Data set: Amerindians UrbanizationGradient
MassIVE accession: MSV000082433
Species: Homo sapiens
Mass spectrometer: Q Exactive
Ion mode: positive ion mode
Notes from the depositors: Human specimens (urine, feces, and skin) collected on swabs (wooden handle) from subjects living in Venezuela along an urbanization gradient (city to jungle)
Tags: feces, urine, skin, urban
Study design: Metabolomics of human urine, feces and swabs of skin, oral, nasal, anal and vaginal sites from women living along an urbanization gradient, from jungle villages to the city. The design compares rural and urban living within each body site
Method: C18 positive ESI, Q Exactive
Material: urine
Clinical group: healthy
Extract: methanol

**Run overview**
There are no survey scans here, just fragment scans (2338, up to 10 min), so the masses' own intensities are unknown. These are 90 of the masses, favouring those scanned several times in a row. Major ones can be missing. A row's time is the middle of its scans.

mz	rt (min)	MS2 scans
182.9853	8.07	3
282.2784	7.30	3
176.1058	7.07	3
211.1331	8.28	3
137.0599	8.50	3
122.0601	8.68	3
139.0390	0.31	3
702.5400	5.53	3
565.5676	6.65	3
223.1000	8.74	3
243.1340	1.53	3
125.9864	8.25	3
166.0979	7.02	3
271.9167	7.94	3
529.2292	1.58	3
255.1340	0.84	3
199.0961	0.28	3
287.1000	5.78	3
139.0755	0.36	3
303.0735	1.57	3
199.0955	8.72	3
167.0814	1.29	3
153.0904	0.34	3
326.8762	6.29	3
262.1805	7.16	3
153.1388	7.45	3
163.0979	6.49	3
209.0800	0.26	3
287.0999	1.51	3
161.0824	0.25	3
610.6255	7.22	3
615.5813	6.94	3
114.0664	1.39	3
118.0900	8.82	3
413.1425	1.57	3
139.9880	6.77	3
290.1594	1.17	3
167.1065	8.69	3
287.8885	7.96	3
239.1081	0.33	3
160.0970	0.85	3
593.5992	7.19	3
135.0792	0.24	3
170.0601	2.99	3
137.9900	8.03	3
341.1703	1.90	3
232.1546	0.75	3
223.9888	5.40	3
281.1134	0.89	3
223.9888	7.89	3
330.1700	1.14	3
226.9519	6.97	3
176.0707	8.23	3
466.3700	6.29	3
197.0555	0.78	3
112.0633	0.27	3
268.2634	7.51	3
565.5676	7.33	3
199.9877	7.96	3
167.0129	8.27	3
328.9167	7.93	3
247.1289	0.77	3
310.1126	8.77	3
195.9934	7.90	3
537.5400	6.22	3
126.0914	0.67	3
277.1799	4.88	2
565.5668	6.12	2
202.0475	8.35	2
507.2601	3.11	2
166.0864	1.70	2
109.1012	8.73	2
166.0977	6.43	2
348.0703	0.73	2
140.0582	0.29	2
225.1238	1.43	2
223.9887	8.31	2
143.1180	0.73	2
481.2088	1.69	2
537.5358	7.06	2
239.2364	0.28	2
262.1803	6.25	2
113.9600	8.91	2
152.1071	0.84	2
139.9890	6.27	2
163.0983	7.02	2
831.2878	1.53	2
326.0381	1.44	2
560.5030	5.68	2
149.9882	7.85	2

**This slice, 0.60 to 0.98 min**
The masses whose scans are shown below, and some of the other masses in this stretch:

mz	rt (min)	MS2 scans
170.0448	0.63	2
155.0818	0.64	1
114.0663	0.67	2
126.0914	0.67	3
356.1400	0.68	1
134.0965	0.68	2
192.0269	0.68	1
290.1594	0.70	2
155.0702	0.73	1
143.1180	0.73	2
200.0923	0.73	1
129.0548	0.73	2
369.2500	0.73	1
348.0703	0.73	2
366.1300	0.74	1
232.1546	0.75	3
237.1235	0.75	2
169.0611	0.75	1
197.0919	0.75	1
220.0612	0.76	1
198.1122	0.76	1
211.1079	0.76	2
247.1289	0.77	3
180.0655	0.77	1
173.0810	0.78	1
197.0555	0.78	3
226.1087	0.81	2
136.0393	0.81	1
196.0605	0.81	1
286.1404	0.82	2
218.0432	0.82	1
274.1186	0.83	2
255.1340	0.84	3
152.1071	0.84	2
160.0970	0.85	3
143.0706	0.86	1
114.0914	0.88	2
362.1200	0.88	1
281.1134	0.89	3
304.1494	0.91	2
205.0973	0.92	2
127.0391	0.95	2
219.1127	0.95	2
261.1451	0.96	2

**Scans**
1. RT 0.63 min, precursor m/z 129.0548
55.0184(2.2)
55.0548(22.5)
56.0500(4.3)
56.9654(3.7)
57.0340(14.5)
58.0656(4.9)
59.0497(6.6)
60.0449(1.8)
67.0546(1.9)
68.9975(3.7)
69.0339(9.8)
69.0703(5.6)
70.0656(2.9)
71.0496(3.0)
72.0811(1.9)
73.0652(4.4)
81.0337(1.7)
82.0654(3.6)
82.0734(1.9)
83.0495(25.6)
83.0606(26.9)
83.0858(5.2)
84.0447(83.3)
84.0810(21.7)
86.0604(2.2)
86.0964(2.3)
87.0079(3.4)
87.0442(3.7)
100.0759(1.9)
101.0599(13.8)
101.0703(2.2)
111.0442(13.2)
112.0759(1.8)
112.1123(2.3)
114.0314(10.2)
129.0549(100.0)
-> Precursor loses H2O to 111.0442, CO to 101.0599, CH2O2 to 83.0495, C2H2O3 to 55.0548. Small ions: 84.0447 C4H6NO+, 83.0606 C4H7N2+, 73.0652 C4H9O+, 69.0703 C5H9+, 69.0339 C4H5O+, 59.0497 C3H7O+, 57.0340 C3H5O+, 56.0500 C3H6N+, 55.0548 C4H7+. No confident formula. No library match.

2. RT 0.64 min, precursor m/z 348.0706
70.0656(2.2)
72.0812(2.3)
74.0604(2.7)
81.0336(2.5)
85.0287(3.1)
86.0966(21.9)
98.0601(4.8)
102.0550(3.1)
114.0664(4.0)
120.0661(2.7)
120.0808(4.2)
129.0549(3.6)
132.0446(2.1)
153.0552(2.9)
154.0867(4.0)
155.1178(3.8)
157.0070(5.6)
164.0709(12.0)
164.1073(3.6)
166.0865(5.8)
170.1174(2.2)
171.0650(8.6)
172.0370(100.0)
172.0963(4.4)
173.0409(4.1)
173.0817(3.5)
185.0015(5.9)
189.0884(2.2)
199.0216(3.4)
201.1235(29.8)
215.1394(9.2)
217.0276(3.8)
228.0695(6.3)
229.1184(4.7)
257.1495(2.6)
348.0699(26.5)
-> C14H15NNaO8+; most likely C14H15NO8 as [M+Na]+. No structure assigned.
Ranked candidates for C14H15NO8 [M+Na]+:
- 0.08 Dihyroxy-1H-indole glucuronide I, O=C(O)C1OC(Oc2cc3[nH]ccc3cc2O)C(O)C(O)C1O
- 0.05 O=C1Nc2ccccc2C1OC1OC(C(=O)O)C(O)C(O)C1O (in silico)
- 0.87 not listed
Peaks:
- 348.0699 C14H15NNaO8+ (precursor)
- 172.0370 C8H7NNaO2+ loss of C6H8O6
- 171.0650 C8H11O4+ loss of C6H4NNaO4
- 166.0865 C9H12NO2+ loss of C5H3NaO6
- 164.0709 C9H10NO2+ loss of C5H5NaO6
- 154.0867 C8H12NO2+ loss of C6H3NaO6
- 120.0808 C8H10N+
- 98.0601 C5H8NO+

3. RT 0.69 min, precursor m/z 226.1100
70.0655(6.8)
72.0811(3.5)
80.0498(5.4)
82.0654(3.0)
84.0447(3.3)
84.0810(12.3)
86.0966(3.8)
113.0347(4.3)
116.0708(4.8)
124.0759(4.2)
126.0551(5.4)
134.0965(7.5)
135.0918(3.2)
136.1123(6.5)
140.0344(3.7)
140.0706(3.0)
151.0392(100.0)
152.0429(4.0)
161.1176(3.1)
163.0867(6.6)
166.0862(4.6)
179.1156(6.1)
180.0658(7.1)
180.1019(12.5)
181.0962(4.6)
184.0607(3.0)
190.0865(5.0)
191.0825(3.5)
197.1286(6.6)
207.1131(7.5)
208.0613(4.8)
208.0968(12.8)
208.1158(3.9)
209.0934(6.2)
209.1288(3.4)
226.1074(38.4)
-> Small ions: 136.1123 C9H14N+, 134.0965 C9H12N+, 84.0810 C5H10N+, 80.0498 C5H6N+, 70.0655 C4H8N+. No confident formula. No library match.

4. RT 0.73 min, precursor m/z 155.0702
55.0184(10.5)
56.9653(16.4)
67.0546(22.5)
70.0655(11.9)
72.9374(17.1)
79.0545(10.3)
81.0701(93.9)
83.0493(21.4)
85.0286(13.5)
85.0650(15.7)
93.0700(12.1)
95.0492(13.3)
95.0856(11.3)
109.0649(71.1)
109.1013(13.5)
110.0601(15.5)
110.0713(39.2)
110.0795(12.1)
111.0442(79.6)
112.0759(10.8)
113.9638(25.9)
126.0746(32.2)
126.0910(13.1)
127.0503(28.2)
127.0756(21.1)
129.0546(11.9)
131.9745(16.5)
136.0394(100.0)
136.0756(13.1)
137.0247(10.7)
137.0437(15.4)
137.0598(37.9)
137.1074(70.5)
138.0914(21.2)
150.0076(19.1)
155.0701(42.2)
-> Precursor loses H2O to 137.0598, CO to 127.0756, CH2O2 to 109.0649, C2H2O3 to 81.0701. Small ions: 127.0503 C5H7N2O2+, 95.0856 C7H11+, 93.0700 C7H9+, 85.0286 C4H5O2+, 81.0701 C6H9+, 79.0545 C6H7+, 67.0546 C5H7+, 55.0184 C3H3O+. No confident formula. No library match.

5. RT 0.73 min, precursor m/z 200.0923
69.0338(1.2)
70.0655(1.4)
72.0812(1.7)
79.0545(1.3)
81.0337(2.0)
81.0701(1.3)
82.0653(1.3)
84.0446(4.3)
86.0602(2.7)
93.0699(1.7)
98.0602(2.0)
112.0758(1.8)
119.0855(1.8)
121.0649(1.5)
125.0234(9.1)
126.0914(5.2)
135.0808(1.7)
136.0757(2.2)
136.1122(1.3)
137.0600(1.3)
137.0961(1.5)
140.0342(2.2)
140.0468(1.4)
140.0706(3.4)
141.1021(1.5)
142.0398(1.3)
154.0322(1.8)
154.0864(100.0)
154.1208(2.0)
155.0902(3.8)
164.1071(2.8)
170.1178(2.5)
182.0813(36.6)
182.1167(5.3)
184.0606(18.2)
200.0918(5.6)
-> Ion formula C9H14NO4+; adduct and structure open.
Peaks:
- 200.0918 C9H14NO4+ (precursor)
- 184.0606 C8H10NO4+ loss of CH4
- 182.0813 C9H12NO3+ loss of H2O
- 154.0864 C8H12NO2+ loss of CH2O2
- 126.0914 C7H12NO+ loss of C2H2O3
- 125.0234 C6H5O3+ loss of C3H9NO
- 84.0446 C4H6NO+ loss of C5H8O3

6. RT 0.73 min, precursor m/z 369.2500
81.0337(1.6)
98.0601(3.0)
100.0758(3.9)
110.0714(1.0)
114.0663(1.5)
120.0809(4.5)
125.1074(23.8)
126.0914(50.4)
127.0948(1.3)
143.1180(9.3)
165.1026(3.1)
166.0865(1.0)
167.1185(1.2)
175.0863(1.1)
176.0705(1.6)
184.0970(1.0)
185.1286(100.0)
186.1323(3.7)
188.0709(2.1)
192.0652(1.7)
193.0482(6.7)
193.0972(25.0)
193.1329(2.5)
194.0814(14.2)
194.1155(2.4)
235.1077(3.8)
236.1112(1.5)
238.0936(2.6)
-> Ion formula C18H33N4O4+; adduct and structure open.
Peaks:
- 194.0814 C10H12NO3+ loss of C8H21N3O
- 193.0972 C10H13N2O2+ loss of C8H20N2O2
- 185.1286 C9H17N2O2+ loss of C9H16N2O2
- 143.1180 C7H15N2O+
- 126.0914 C7H12NO+
- 125.1074 C7H13N2+
- 120.0809 C8H10N+

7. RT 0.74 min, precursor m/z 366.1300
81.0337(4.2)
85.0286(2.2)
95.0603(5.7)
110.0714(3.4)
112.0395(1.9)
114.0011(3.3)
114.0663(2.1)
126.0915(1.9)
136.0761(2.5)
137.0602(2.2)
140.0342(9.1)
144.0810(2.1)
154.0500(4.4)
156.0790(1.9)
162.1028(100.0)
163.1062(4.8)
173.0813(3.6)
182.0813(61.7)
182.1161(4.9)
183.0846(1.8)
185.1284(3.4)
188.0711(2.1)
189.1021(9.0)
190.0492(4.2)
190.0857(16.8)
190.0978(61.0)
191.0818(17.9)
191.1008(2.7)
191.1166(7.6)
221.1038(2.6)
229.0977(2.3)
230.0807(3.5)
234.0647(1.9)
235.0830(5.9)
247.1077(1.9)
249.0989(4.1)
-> Precursor loses C6H8O6 to 190.0978. Small ions: 140.0342 C6H6NO3+, 95.0603 C5H7N2+. Formula candidates: C16H20N3O7+ 0.49. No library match.

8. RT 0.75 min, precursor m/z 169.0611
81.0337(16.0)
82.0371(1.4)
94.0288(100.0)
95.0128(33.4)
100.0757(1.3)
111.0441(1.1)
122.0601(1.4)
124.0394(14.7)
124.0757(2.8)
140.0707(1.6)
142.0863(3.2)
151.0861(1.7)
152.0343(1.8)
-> C7H9N2O3+; most likely C7H8N2O3 as [M+H]+. No structure assigned.
Peaks:
- 124.0394 C6H6NO2+ loss of CH3NO
- 95.0128 C5H3O2+ loss of C2H6N2O
- 94.0288 C5H4NO+ loss of C2H5NO2
- 81.0337 C5H5O+ loss of C2H4N2O2

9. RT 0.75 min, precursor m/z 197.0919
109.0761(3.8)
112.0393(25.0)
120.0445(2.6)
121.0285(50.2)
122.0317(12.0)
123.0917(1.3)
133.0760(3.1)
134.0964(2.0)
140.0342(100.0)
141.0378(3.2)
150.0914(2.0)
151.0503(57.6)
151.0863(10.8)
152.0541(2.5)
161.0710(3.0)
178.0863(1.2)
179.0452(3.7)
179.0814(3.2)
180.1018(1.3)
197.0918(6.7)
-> C9H13N2O3+; most likely C9H12N2O3 as [M+H]+. No structure assigned.
Peaks:
- 197.0918 C9H13N2O3+ (precursor)
- 151.0863 C8H11N2O+ loss of CH2O2
- 151.0503 C7H7N2O2+ loss of C2H6O
- 140.0342 C6H6NO3+ loss of C3H7N
- 121.0285 C7H5O2+ loss of C2H8N2O
- 112.0393 C5H6NO2+ loss of C4H7NO

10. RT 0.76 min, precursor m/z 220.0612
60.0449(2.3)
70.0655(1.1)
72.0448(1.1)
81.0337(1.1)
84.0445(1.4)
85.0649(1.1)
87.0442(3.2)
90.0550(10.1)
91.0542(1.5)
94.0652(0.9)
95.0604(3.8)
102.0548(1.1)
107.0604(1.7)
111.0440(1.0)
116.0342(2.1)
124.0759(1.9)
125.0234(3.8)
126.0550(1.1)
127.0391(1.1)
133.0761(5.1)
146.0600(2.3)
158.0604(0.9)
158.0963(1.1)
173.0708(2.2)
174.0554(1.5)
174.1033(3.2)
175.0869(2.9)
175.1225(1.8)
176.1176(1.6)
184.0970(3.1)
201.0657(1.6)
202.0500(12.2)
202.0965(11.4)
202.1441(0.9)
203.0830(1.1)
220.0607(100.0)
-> Precursor loses H2O to 202.0500, CH2O2 to 174.0554, C2H2O3 to 146.0600. Small ions: 94.0652 C6H8N+, 91.0542 C7H7+, 87.0442 C4H7O2+, 84.0445 C4H6NO+, 72.0448 C3H6NO+. No confident formula. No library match.

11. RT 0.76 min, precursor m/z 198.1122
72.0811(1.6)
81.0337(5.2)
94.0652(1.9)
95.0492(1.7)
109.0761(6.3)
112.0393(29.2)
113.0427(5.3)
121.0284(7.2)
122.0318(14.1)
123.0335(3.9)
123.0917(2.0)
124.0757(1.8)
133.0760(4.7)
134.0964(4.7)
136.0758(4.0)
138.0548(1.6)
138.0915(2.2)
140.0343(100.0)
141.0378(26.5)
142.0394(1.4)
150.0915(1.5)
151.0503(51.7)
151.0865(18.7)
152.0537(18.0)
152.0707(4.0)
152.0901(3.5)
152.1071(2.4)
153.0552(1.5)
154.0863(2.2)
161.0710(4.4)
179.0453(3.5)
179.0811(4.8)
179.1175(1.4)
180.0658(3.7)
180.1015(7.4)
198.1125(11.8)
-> Ion formula C10H16NO3+; adduct and structure open.
Peaks:
- 198.1125 C10H16NO3+ (precursor)
- 180.1015 C10H14NO2+ loss of H2O
- 140.0343 C6H6NO3+ loss of C4H10
- 134.0964 C9H12N+ loss of CH2O2 + H2O
- 121.0284 C7H5O2+
- 112.0393 C5H6NO2+ loss of C5H10O
- 81.0337 C5H5O+ loss of C5H11NO2

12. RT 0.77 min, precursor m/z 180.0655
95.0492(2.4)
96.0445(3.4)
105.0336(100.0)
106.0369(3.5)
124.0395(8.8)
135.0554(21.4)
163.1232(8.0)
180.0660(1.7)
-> Ion formula C9H10NO3+; adduct and structure open. Class: Benzene and substituted derivatives.
Peaks:
- 180.0660 C9H10NO3+ (precursor)
- 124.0395 C6H6NO2+ loss of C3H4O
- 105.0336 C7H5O+ loss of C2H5NO2

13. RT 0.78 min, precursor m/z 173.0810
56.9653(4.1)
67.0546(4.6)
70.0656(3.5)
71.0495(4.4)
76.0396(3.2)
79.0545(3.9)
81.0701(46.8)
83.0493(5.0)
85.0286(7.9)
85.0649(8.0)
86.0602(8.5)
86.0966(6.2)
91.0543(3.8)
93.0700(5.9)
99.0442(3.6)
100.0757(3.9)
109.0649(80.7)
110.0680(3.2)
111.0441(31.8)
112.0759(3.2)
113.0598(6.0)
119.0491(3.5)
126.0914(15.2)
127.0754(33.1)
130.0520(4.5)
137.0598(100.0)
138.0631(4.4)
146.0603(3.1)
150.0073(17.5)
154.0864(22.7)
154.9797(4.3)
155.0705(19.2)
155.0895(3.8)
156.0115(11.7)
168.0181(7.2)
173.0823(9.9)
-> Ion formula C8H13O4+; adduct and structure open.
Peaks:
- 173.0823 C8H13O4+ (precursor)
- 155.0705 C8H11O3+ loss of H2O
- 137.0598 C8H9O2+ loss of 2 H2O
- 127.0754 C7H11O2+ loss of CH2O2
- 113.0598 C6H9O2+ loss of C2H4O2
- 111.0441 C6H7O2+ loss of C2H6O2
- 109.0649 C7H9O+ loss of CH2O2 + H2O
- 93.0700 C7H9+ loss of CH4O4
- 85.0649 C5H9O+ loss of C3H4O3
- 85.0286 C4H5O2+ loss of C4H8O2
- 83.0493 C5H7O+ loss of C3H6O3
- 81.0701 C6H9+ loss of C2H4O4
- 71.0495 C4H7O+ loss of C4H6O3
- 67.0546 C5H7+ loss of C3H6O4

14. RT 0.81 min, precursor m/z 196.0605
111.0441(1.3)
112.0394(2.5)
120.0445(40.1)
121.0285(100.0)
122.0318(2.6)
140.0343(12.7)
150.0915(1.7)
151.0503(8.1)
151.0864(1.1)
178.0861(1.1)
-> C9H10NO4+; most likely C9H9NO4 as [M+H]+. No structure assigned.
Ranked candidates for C9H9NO4 [M+H]+:
- 0.06 Salicyluric acid, O=C(O)CNC(=O)c1ccccc1O
- 0.04 m-Hydroxyhippuric acid, O=C(O)CNC(=O)c1cccc(O)c1
- 0.04 4-Hydroxyhippuric acid, O=C(O)CNC(=O)c1ccc(O)cc1
- 0.86 not listed
Peaks:
- 140.0343 C6H6NO3+ loss of C3H4O
- 121.0285 C7H5O2+ loss of C2H5NO2
- 120.0445 C7H6NO+ loss of C2H4O3

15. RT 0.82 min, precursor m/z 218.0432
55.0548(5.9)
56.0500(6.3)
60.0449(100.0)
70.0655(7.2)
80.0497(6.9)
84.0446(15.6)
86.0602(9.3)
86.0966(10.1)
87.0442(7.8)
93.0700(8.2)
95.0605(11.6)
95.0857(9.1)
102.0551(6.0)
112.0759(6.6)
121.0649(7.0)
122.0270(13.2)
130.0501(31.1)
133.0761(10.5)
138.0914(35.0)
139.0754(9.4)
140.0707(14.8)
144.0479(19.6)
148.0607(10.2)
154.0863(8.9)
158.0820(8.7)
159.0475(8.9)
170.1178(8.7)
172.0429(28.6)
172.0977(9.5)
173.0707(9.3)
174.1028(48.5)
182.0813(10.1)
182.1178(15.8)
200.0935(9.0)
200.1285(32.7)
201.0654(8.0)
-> Appears at about the same time as scan 14, and together they fit one molecule, C9H9NO4, as [M+H]+ there and [M+Na]+ here. So this ion is probably C9H9NNaO4+.

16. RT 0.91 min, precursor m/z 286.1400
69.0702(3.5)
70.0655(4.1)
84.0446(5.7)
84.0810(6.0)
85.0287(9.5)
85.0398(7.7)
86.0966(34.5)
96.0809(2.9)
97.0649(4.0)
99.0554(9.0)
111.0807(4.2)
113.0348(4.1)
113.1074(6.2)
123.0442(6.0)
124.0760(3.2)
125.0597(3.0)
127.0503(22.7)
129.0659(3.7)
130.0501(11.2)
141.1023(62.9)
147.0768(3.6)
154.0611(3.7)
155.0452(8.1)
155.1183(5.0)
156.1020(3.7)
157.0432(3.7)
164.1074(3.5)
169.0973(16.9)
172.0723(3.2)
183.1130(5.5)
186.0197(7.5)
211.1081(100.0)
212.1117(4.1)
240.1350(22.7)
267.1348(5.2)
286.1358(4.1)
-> C12H20N3O5+; most likely C12H19N3O5 as [M+H]+. No structure assigned.
Peaks:
- 240.1350 C11H18N3O3+ loss of CH2O2
- 211.1081 C10H15N2O3+ loss of C2H5NO2
- 183.1130 C9H15N2O2+ loss of C3H5NO3
- 169.0973 C8H13N2O2+ loss of C4H7NO3
- 155.1183 C8H15N2O+ loss of C4H5NO4
- 155.0452 C6H7N2O3+ loss of C6H13NO2
- 141.1023 C7H13N2O+ loss of C5H7NO4
- 130.0501 C5H8NO3+ loss of C7H12N2O2
- 127.0503 C5H7N2O2+ loss of C7H13NO3
- 123.0442 C7H7O2+ loss of C5H13N3O3
- 113.1074 C6H13N2+ loss of C6H7NO5
- 113.0348 C4H5N2O2+ loss of C8H15NO3
- 111.0807 C7H11O+ loss of C5H9N3O4
- 99.0554 C4H7N2O+ loss of C8H13NO4
- 97.0649 C6H9O+ loss of C6H11N3O4
- 86.0966 C5H12N+
- 85.0398 C3H5N2O+
- 85.0287 C4H5O2+
- 84.0810 C5H10N+
- 84.0446 C4H6NO+
- 70.0655 C4H8N+

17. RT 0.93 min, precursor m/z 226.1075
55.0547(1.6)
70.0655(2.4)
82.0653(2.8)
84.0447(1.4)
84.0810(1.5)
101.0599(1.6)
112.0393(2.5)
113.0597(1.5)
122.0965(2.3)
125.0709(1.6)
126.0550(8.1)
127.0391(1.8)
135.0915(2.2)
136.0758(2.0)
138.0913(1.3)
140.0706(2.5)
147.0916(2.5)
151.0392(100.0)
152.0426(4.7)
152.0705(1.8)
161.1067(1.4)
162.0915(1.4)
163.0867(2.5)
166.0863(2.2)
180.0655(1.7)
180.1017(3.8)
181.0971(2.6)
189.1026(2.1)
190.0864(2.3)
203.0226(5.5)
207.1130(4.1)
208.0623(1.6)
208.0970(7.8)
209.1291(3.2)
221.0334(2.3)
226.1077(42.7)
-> Ion formula C11H16NO4+; adduct and structure open.
Peaks:
- 226.1077 C11H16NO4+ (precursor)
- 208.0970 C11H14NO3+ loss of H2O
- 151.0392 C8H7O3+ loss of C3H9NO
- 126.0550 C6H8NO2+ loss of C5H8O2

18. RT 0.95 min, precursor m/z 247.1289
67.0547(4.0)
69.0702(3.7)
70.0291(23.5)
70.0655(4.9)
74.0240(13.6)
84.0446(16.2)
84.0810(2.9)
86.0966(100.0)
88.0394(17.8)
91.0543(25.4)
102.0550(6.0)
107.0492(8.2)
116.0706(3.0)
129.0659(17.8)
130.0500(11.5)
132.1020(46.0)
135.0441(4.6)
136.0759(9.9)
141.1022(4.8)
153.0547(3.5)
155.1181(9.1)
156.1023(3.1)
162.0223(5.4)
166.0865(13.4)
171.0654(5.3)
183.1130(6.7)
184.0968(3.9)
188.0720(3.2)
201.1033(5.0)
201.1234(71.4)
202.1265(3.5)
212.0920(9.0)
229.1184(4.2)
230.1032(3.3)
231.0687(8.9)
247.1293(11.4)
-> C10H19N2O5+; most likely C10H18N2O5 as [M+H]+. No structure assigned.
Ranked candidates for C10H18N2O5 [M+H]+:
- 0.43 beta-Aspartylleucine, CC(C)CC(NC(=O)CC(N)C(=O)O)C(=O)O
- 0.03 Asp-Ile, CCC(C)C(NC(=O)C(N)CC(=O)O)C(=O)O
- 0.54 not listed
Peaks:
- 247.1293 C10H19N2O5+ (precursor)
- 229.1184 C10H17N2O4+ loss of H2O
- 212.0920 C10H14NO4+ loss of H2O + NH3
- 201.1234 C9H17N2O3+ loss of CH2O2
- 183.1130 C9H15N2O2+ loss of CH2O2 + H2O
- 171.0654 C8H11O4+ loss of C2H8N2O
- 166.0865 C9H12NO2+
- 155.1181 C8H15N2O+ loss of C2H4O4
- 141.1022 C7H13N2O+ loss of C3H6O4
- 136.0759 C8H10NO+
- 135.0441 C8H7O2+
- 132.1020 C6H14NO2+ loss of C4H5NO3
- 130.0500 C5H8NO3+ loss of C5H11NO2
- 129.0659 C5H9N2O2+ loss of C5H10O3
- 107.0492 C7H7O+
- 102.0550 C4H8NO2+ loss of C6H11NO3
- 91.0543 C7H7+
- 88.0394 C3H6NO2+ loss of C7H13NO3
- 86.0966 C5H12N+ loss of C5H7NO5
- 84.0446 C4H6NO+ loss of C6H13NO4
- 74.0240 C2H4NO2+ loss of C8H15NO3
- 70.0655 C4H8N+ loss of C6H11NO5
- 70.0291 C3H4NO+ loss of C7H15NO4

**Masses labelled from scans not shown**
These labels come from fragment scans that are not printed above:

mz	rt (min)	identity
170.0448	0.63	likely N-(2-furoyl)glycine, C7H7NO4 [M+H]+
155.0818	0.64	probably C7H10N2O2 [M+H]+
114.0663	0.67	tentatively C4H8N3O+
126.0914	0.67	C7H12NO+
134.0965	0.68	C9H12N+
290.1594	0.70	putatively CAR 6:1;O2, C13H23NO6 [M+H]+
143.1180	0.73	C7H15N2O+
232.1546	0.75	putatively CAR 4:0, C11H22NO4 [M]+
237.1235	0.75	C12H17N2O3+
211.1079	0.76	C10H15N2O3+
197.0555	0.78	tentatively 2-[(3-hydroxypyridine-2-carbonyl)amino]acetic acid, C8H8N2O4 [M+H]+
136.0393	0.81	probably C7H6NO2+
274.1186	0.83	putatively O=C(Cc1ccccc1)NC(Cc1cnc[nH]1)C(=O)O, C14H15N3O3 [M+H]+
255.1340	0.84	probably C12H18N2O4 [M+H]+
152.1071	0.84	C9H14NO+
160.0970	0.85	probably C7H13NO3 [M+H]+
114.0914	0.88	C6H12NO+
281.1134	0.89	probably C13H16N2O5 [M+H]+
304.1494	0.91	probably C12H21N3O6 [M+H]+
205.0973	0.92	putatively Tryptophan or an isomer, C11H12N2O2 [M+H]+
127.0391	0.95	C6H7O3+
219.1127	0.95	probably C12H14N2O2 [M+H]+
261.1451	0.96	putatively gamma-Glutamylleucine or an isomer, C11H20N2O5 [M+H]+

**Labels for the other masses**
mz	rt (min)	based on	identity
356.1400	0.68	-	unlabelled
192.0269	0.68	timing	probably [M+Na]+ of the molecule that gives 170.0448 (likely N-(2-furoyl)glycine)
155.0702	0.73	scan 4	unlabelled
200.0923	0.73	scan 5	C9H14NO4+
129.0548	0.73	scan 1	unlabelled
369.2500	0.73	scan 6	C18H33N4O4+
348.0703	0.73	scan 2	probably C14H15NO8 [M+Na]+
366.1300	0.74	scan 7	unlabelled
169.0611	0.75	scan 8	probably C7H8N2O3 [M+H]+
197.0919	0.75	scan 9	probably C9H12N2O3 [M+H]+
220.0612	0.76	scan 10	unlabelled
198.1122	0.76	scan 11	C10H16NO3+
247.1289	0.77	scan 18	probably C10H18N2O5 [M+H]+
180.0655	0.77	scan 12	C9H10NO3+
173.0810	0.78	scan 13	C8H13O4+
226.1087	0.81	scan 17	C11H16NO4+
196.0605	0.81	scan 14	probably C9H9NO4 [M+H]+
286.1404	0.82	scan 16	probably C12H19N3O5 [M+H]+
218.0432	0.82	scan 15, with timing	probably [M+Na]+ of the molecule that gives 196.0605 (C9H9NO4)
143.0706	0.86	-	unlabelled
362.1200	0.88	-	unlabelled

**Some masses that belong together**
- At 0.63 min, 2 masses probably come from one molecule, likely N-(2-furoyl)glycine (C7H7NO4): 170.0448 [M+H]+ and 192.0269 [M+Na]+.
- At 0.81 min, 2 masses probably come from one molecule, C9H9NO4: 196.0605 [M+H]+ and 218.0432 [M+Na]+.